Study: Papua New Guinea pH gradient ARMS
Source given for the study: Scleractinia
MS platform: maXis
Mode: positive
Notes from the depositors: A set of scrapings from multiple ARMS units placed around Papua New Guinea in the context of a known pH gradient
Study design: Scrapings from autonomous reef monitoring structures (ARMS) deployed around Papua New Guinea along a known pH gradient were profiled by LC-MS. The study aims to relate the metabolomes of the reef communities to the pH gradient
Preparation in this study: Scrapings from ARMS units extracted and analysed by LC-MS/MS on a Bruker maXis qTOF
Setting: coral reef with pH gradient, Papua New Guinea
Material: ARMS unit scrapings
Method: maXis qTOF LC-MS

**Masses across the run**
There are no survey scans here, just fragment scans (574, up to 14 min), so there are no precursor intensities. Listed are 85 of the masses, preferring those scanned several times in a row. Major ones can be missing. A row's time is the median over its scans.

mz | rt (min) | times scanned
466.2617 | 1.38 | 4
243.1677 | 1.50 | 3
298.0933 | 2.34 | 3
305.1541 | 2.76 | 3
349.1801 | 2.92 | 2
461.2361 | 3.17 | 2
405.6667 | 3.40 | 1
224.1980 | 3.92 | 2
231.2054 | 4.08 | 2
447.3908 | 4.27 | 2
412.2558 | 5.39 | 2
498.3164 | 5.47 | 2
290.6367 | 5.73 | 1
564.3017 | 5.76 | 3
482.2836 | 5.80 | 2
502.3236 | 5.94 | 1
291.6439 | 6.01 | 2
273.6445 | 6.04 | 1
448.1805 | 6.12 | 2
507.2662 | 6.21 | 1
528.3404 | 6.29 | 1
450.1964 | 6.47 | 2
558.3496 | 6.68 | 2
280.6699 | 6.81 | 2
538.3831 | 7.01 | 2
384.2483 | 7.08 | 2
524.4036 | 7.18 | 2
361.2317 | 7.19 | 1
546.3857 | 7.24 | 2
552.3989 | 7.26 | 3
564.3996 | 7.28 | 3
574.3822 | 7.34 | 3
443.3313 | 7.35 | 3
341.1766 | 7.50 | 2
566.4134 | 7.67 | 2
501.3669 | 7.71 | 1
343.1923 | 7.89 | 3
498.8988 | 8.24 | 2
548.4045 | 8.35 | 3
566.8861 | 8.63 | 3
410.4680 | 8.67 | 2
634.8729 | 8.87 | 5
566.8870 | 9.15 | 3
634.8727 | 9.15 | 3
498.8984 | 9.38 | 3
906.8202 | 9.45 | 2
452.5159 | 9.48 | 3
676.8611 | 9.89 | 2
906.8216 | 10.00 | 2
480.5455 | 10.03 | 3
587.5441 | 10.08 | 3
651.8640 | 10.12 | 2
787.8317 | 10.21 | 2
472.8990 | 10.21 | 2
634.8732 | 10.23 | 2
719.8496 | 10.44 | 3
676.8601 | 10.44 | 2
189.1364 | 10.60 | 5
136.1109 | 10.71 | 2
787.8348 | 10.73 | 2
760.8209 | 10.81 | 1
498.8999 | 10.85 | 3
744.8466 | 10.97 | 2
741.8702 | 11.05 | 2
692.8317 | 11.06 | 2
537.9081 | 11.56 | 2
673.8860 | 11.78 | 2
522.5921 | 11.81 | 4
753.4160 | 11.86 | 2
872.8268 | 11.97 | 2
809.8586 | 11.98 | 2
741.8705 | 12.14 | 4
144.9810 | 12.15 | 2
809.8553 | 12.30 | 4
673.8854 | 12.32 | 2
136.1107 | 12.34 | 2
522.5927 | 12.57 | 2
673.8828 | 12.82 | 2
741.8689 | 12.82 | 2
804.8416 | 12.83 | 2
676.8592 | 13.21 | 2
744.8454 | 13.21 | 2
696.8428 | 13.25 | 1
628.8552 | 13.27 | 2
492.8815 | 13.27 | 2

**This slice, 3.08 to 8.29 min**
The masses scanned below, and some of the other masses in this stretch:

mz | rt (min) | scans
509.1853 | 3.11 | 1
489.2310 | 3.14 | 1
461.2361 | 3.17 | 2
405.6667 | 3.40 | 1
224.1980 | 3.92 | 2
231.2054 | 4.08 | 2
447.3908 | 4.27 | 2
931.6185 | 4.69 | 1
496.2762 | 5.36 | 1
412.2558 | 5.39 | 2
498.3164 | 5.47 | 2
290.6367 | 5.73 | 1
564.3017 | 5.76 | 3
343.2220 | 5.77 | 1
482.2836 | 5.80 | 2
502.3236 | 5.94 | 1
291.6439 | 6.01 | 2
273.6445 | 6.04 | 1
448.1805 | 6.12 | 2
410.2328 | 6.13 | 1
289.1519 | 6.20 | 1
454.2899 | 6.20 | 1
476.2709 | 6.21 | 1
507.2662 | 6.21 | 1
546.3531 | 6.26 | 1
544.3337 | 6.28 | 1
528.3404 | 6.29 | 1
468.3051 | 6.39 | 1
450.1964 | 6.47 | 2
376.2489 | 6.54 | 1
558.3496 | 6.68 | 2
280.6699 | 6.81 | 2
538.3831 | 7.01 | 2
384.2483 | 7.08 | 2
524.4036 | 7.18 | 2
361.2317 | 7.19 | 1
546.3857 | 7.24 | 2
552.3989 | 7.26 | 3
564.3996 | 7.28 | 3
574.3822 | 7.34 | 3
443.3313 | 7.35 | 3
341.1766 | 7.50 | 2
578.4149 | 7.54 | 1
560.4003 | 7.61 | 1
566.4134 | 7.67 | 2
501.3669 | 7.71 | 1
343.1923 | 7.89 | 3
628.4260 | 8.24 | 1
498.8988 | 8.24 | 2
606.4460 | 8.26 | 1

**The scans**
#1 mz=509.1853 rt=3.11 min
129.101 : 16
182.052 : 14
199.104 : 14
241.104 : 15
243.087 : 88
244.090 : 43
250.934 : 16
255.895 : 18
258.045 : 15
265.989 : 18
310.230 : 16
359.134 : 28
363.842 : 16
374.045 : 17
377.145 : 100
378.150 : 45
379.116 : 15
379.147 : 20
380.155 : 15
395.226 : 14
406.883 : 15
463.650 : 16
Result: Likely formula C22H28N4O10 ([M+H]+, ion C22H29N4O10+). Estimated probability 0.74.
Peaks: 129.101 = C6H13N2O+ | 199.104 = C4H15N4O5+ | 258.045 = C6H12NO10+ | 377.145 = C17H21N4O6+ loss of C5H8O4
Candidates for C22H28N4O10 [M+H]+, with the chance of each: Lampteroflavin, Cc1cc2nc3c(=O)[nH]c(=O)nc-3n(CC(O)C(O)C(O)COC3OC(CO)C(O)C3O)c2cc1C (0.38) | something else (0.62)

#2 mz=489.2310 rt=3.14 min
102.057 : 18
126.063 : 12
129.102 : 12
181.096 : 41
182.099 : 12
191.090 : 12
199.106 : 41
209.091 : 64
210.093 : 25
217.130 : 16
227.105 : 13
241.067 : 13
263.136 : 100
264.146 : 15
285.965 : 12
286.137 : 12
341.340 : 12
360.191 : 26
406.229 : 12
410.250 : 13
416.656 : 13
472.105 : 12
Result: Likely formula C24H32N4O7 ([M+H]+, ion C24H33N4O7+). A better scan would help confirm this. Estimated probability 0.72.
Peaks: 102.057 = C4H8NO2+ | 129.102 = C6H13N2O+ | 181.096 = C9H13N2O2+ | 199.106 = C9H15N2O3+ | 209.091 = C10H13N2O3+ | 217.130 = C8H17N4O3+ | 227.105 = C15H15O2+ | 286.137 = C12H20N3O5+ | 360.191 = C19H26N3O4+ loss of C5H7NO3 | 406.229 = C21H32N3O5+ loss of C3HNO2
Candidates for C24H32N4O7 [M+H]+, with the chance of each: NC(CCC(=O)O)C(=O)N1CCCC1C(=O)N1CCCC1C(=O)NC(Cc1ccccc1)C(=O)O (in silico) (0.12) | something else (0.88)

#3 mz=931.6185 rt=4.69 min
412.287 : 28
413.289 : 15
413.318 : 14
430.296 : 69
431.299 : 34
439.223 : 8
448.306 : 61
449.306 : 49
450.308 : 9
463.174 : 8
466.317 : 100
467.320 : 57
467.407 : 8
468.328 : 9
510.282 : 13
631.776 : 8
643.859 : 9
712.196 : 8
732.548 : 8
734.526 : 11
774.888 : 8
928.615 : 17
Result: Best ion formula, uncertain: C52H87N2O12+. Estimated probability 0.81.
Peaks: 430.296 = C26H40NO4+ | 448.306 = C26H42NO5+ | 466.317 = C26H44NO6+ | 467.407 = C29H55O4+

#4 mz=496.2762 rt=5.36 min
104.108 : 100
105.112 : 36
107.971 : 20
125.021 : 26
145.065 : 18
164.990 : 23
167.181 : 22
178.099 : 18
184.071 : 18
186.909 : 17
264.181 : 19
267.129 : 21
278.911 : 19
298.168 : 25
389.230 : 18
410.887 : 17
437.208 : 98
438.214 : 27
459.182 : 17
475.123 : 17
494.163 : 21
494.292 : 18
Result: Best ion formula, uncertain: C24H44NNaO6P+. This ion alone may not settle the call. Estimated probability 0.60.
Peaks: 104.108 = C5H14NO+ | 145.065 = C10H9O+ | 167.181 = C12H23+ | 437.208 = C21H35NaO6P+ loss of C3H9N

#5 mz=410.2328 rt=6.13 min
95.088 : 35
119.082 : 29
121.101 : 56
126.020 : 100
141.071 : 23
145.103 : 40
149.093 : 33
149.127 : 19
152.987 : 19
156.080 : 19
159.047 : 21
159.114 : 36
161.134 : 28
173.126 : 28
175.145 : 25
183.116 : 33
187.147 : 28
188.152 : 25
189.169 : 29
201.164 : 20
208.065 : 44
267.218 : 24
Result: A weak lead: FA 20:5 amide of taurine, C22H35NO4S, [M+H]+. Estimated probability 0.57.
Peaks: 121.101 = C9H13+ | 126.020 = C2H8NO3S+ | 145.103 = C8H17S+ | 156.080 = C11H10N+ | 159.047 = C7H11O2S+ | 161.134 = C9H21S+ | 183.116 = C14H15+ | 187.147 = C14H19+ | 189.169 = C11H25S+ | 208.065 = C7H14NO4S+

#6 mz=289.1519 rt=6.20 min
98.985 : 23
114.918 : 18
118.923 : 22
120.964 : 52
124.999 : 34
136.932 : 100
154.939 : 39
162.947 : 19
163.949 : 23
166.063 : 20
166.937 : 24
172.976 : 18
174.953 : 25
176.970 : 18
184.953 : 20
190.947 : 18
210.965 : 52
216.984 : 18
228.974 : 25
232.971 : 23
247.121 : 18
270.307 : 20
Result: Best ion formula, uncertain: C12H27NaO4P+. This ion alone may not settle the call. Some main peaks are unassigned, so the spectrum may be mixed.

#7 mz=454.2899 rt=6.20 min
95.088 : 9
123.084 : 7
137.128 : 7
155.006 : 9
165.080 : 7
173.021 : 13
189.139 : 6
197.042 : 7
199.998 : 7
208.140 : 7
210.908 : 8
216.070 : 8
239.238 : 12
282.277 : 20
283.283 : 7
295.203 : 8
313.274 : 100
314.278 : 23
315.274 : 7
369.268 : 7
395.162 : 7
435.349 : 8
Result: A weak lead: LPE 16:0, C21H44NO7P, [M+H]+. Estimated probability 0.57.
Peaks: 173.021 = C3H10O6P+ | 239.238 = C16H31O+ | 282.277 = C18H36NO+ loss of C3H9O6P | 295.203 = C14H32O4P+ loss of C7H13NO3 | 313.274 = C19H37O3+ loss of C2H8NO4P

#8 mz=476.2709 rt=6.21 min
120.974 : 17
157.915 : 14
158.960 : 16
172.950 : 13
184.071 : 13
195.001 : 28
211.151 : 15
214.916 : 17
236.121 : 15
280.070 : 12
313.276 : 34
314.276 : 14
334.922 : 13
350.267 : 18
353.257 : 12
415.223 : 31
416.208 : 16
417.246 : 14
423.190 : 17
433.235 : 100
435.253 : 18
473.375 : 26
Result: Comes out with scan 7, and together they fit one molecule, C21H44NO7P, as [M+H]+ there and [M+Na]+ here. A weak lead: LPE 16:0, C21H44NO7P, [M+Na]+. Estimated probability 0.54.
Peaks: 313.276 = C19H37O3+ loss of C2H7NNaO4P | 350.267 = C19H37NNaO3+ loss of C2H7O4P | 415.223 = C19H37NaO6P+ loss of C2H7NO | 433.235 = C19H39NaO7P+ loss of C2H5N | 435.253 = C21H40O7P+

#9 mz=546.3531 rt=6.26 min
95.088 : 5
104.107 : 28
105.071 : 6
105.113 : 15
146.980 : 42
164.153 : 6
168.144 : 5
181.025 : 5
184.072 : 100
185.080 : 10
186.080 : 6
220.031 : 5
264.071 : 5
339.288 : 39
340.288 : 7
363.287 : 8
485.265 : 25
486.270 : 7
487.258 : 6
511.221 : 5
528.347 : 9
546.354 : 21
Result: Probably LPC 20:3, C28H52NO7P, as [M+H]+. Estimated probability 0.74.
Peaks: 104.107 = C5H14NO+ | 105.071 = C8H9+ | 181.025 = C5H10O5P+ | 184.072 = C5H15NO4P+ | 185.080 = C9H13O4+ | 339.288 = C21H39O3+ | 363.287 = C23H39O3+ loss of C5H14NO4P | 528.347 = C28H51NO6P+ loss of H2O | 546.354 = C28H53NO7P+ (precursor)

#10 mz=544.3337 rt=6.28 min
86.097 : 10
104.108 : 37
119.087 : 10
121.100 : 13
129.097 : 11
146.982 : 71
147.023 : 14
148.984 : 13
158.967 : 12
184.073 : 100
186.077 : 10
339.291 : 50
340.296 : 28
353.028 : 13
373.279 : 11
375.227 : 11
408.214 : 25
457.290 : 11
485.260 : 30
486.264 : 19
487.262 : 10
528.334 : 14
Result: Best ion formula, uncertain: C26H52NNaO7P+. Estimated probability 0.57.
Peaks: 86.097 = C5H12N+ | 104.108 = C5H14NO+ | 146.982 = C2H5NaO4P+ | 373.279 = C19H43NaO3P+ loss of C7H9NO4 | 485.260 = C23H43NaO7P+ loss of C3H9N

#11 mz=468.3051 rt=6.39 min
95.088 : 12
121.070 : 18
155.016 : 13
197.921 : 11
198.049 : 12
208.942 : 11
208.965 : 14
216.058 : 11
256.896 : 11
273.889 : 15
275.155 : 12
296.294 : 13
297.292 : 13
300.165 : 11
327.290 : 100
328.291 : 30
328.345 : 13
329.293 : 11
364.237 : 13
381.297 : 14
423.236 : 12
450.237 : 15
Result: Best ion formula, uncertain: C22H47NO7P+.

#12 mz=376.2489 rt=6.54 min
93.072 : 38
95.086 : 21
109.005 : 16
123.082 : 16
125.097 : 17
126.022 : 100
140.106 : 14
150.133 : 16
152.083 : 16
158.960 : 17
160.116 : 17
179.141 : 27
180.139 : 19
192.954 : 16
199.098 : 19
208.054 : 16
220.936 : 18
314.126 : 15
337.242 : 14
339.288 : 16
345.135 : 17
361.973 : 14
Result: A weak lead: FA 17:1 amide of taurine, C19H37NO4S, [M+H]+. Estimated probability 0.57.
Peaks: 95.086 = C7H11+ | 123.082 = C8H11O+ | 125.097 = C8H13O+ | 126.022 = C2H8NO3S+ | 140.106 = C8H14NO+ | 160.116 = C8H18NS+ | 179.141 = C12H19O+ | 180.139 = C11H18NO+ | 337.242 = C17H37O4S+ loss of C2HN

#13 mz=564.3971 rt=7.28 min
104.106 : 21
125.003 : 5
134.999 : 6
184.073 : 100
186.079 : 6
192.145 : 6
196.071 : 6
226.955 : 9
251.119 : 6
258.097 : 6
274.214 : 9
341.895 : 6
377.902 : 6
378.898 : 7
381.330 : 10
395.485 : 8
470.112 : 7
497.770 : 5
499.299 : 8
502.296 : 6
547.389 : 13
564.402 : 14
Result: Best ion formula, uncertain: C29H59NO7P+. Estimated probability 0.57.
Peaks: 104.106 = C5H14NO+ | 184.073 = C5H15NO4P+ | 196.071 = C6H15NO4P+ | 274.214 = C18H28NO+ | 564.402 = C29H59NO7P+ (precursor)

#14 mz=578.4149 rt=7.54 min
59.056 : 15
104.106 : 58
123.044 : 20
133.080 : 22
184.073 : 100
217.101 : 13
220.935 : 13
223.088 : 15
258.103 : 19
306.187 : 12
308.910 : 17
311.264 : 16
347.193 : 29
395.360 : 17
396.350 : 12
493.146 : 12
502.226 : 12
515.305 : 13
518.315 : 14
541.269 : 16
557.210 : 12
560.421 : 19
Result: Best ion formula, uncertain: C30H61NO7P+. Estimated probability 0.57.
Peaks: 104.106 = C5H14NO+ | 123.044 = C7H7O2+

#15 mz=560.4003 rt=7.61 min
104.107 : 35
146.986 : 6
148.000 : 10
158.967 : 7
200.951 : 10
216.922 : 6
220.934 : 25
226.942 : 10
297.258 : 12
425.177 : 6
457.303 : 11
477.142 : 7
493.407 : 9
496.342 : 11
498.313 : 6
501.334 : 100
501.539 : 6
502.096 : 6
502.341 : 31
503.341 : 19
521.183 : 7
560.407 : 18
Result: A weak lead: LPC O-20:0, C28H60NO6P, [M+Na]+. A better scan would help confirm this. Estimated probability 0.65.
Peaks: 104.107 = C5H14NO+ | 297.258 = C22H33+ | 457.303 = C23H47NaO5P+ loss of C5H13NO | 501.334 = C25H51NaO6P+ loss of C3H9N | 503.341 = C25H53NaO6P+ loss of C3H7N | 560.407 = C28H60NNaO6P+ (precursor)

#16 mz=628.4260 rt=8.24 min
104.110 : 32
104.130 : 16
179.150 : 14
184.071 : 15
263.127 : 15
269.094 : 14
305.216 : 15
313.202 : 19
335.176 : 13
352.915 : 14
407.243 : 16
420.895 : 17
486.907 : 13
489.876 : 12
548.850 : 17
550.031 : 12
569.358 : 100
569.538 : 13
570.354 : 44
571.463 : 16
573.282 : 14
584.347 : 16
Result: Best ion formula, uncertain: C32H64NNaO7P+. A better scan would help confirm this.

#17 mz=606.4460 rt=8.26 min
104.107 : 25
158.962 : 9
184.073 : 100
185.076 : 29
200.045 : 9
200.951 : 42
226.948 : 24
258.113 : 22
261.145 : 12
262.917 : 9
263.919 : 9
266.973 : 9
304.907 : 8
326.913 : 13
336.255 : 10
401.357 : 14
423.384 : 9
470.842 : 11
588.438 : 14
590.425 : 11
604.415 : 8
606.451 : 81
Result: Likely formula C32H64NO7P ([M+H]+, ion C32H65NO7P+). Estimated probability 0.79. Likely class: Glycerophospholipids.
Peaks: 104.107 = C5H14NO+ | 200.045 = C8H11NO3P+ | 261.145 = C16H21O3+ | 423.384 = C27H51O3+ loss of C5H14NO4P | 588.438 = C32H63NO6P+ loss of H2O | 606.451 = C32H65NO7P+ (precursor)

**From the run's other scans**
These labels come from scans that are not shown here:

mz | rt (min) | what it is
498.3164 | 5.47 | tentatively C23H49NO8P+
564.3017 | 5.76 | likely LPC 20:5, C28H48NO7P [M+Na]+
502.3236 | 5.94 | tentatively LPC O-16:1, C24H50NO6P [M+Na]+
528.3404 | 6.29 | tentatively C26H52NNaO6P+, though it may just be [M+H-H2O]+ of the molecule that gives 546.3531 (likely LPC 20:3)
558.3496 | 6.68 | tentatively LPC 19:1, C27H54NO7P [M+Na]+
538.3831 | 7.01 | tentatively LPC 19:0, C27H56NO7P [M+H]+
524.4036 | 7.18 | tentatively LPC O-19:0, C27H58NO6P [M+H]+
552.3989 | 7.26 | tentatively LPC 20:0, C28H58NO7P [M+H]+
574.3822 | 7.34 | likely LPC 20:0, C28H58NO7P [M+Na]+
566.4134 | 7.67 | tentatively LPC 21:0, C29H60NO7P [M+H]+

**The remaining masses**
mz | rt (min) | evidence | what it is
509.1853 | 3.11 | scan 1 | probably C22H28N4O10 [M+H]+
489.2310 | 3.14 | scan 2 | probably C24H32N4O7 [M+H]+
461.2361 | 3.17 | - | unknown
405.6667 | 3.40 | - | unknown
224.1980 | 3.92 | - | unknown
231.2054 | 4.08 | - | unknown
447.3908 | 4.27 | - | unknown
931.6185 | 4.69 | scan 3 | tentatively C52H87N2O12+
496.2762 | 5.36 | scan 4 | tentatively C24H44NNaO6P+
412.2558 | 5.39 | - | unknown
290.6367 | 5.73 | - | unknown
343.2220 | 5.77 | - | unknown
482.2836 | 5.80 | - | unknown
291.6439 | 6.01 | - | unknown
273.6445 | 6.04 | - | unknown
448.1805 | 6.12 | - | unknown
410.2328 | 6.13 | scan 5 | tentatively FA 20:5 amide of taurine, C22H35NO4S [M+H]+
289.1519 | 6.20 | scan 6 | tentatively C12H27NaO4P+ (the spectrum may be mixed)
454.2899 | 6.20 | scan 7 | tentatively LPE 16:0, C21H44NO7P [M+H]+
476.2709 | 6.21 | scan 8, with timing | probably [M+Na]+ of the molecule that gives 454.2899 (tentatively LPE 16:0)
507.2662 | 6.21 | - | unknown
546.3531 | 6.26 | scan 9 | likely LPC 20:3, C28H52NO7P [M+H]+
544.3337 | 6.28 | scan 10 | tentatively C26H52NNaO7P+
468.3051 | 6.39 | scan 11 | tentatively C22H47NO7P+
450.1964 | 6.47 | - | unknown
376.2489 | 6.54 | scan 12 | tentatively FA 17:1 amide of taurine, C19H37NO4S [M+H]+
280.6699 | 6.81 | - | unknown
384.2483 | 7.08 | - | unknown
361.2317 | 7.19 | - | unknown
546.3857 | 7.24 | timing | probably [M+Na]+ of the molecule that gives 524.4036 (tentatively LPC O-19:0)
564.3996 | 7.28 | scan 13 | tentatively C29H59NO7P+
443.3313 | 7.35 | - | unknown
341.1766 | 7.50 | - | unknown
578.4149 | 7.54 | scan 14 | tentatively C30H61NO7P+
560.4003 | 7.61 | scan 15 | tentatively LPC O-20:0, C28H60NO6P [M+Na]+
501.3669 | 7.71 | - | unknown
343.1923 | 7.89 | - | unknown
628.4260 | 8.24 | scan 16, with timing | probably [M+Na]+ of the molecule that gives 606.4460 (C32H64NO7P)
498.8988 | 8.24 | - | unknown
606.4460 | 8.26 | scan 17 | probably C32H64NO7P [M+H]+

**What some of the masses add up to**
- At 6.20 min, 2 masses probably come from one molecule, tentatively LPE 16:0 (C21H44NO7P): 454.2899 [M+H]+ and 476.2709 [M+Na]+.
- At 7.18 min, 2 masses probably come from one molecule, tentatively LPC O-19:0 (C27H58NO6P): 524.4036 [M+H]+ and 546.3857 [M+Na]+.
- At 8.26 min, 2 masses probably come from one molecule, C32H64NO7P: 606.4460 [M+H]+ and 628.4260 [M+Na]+.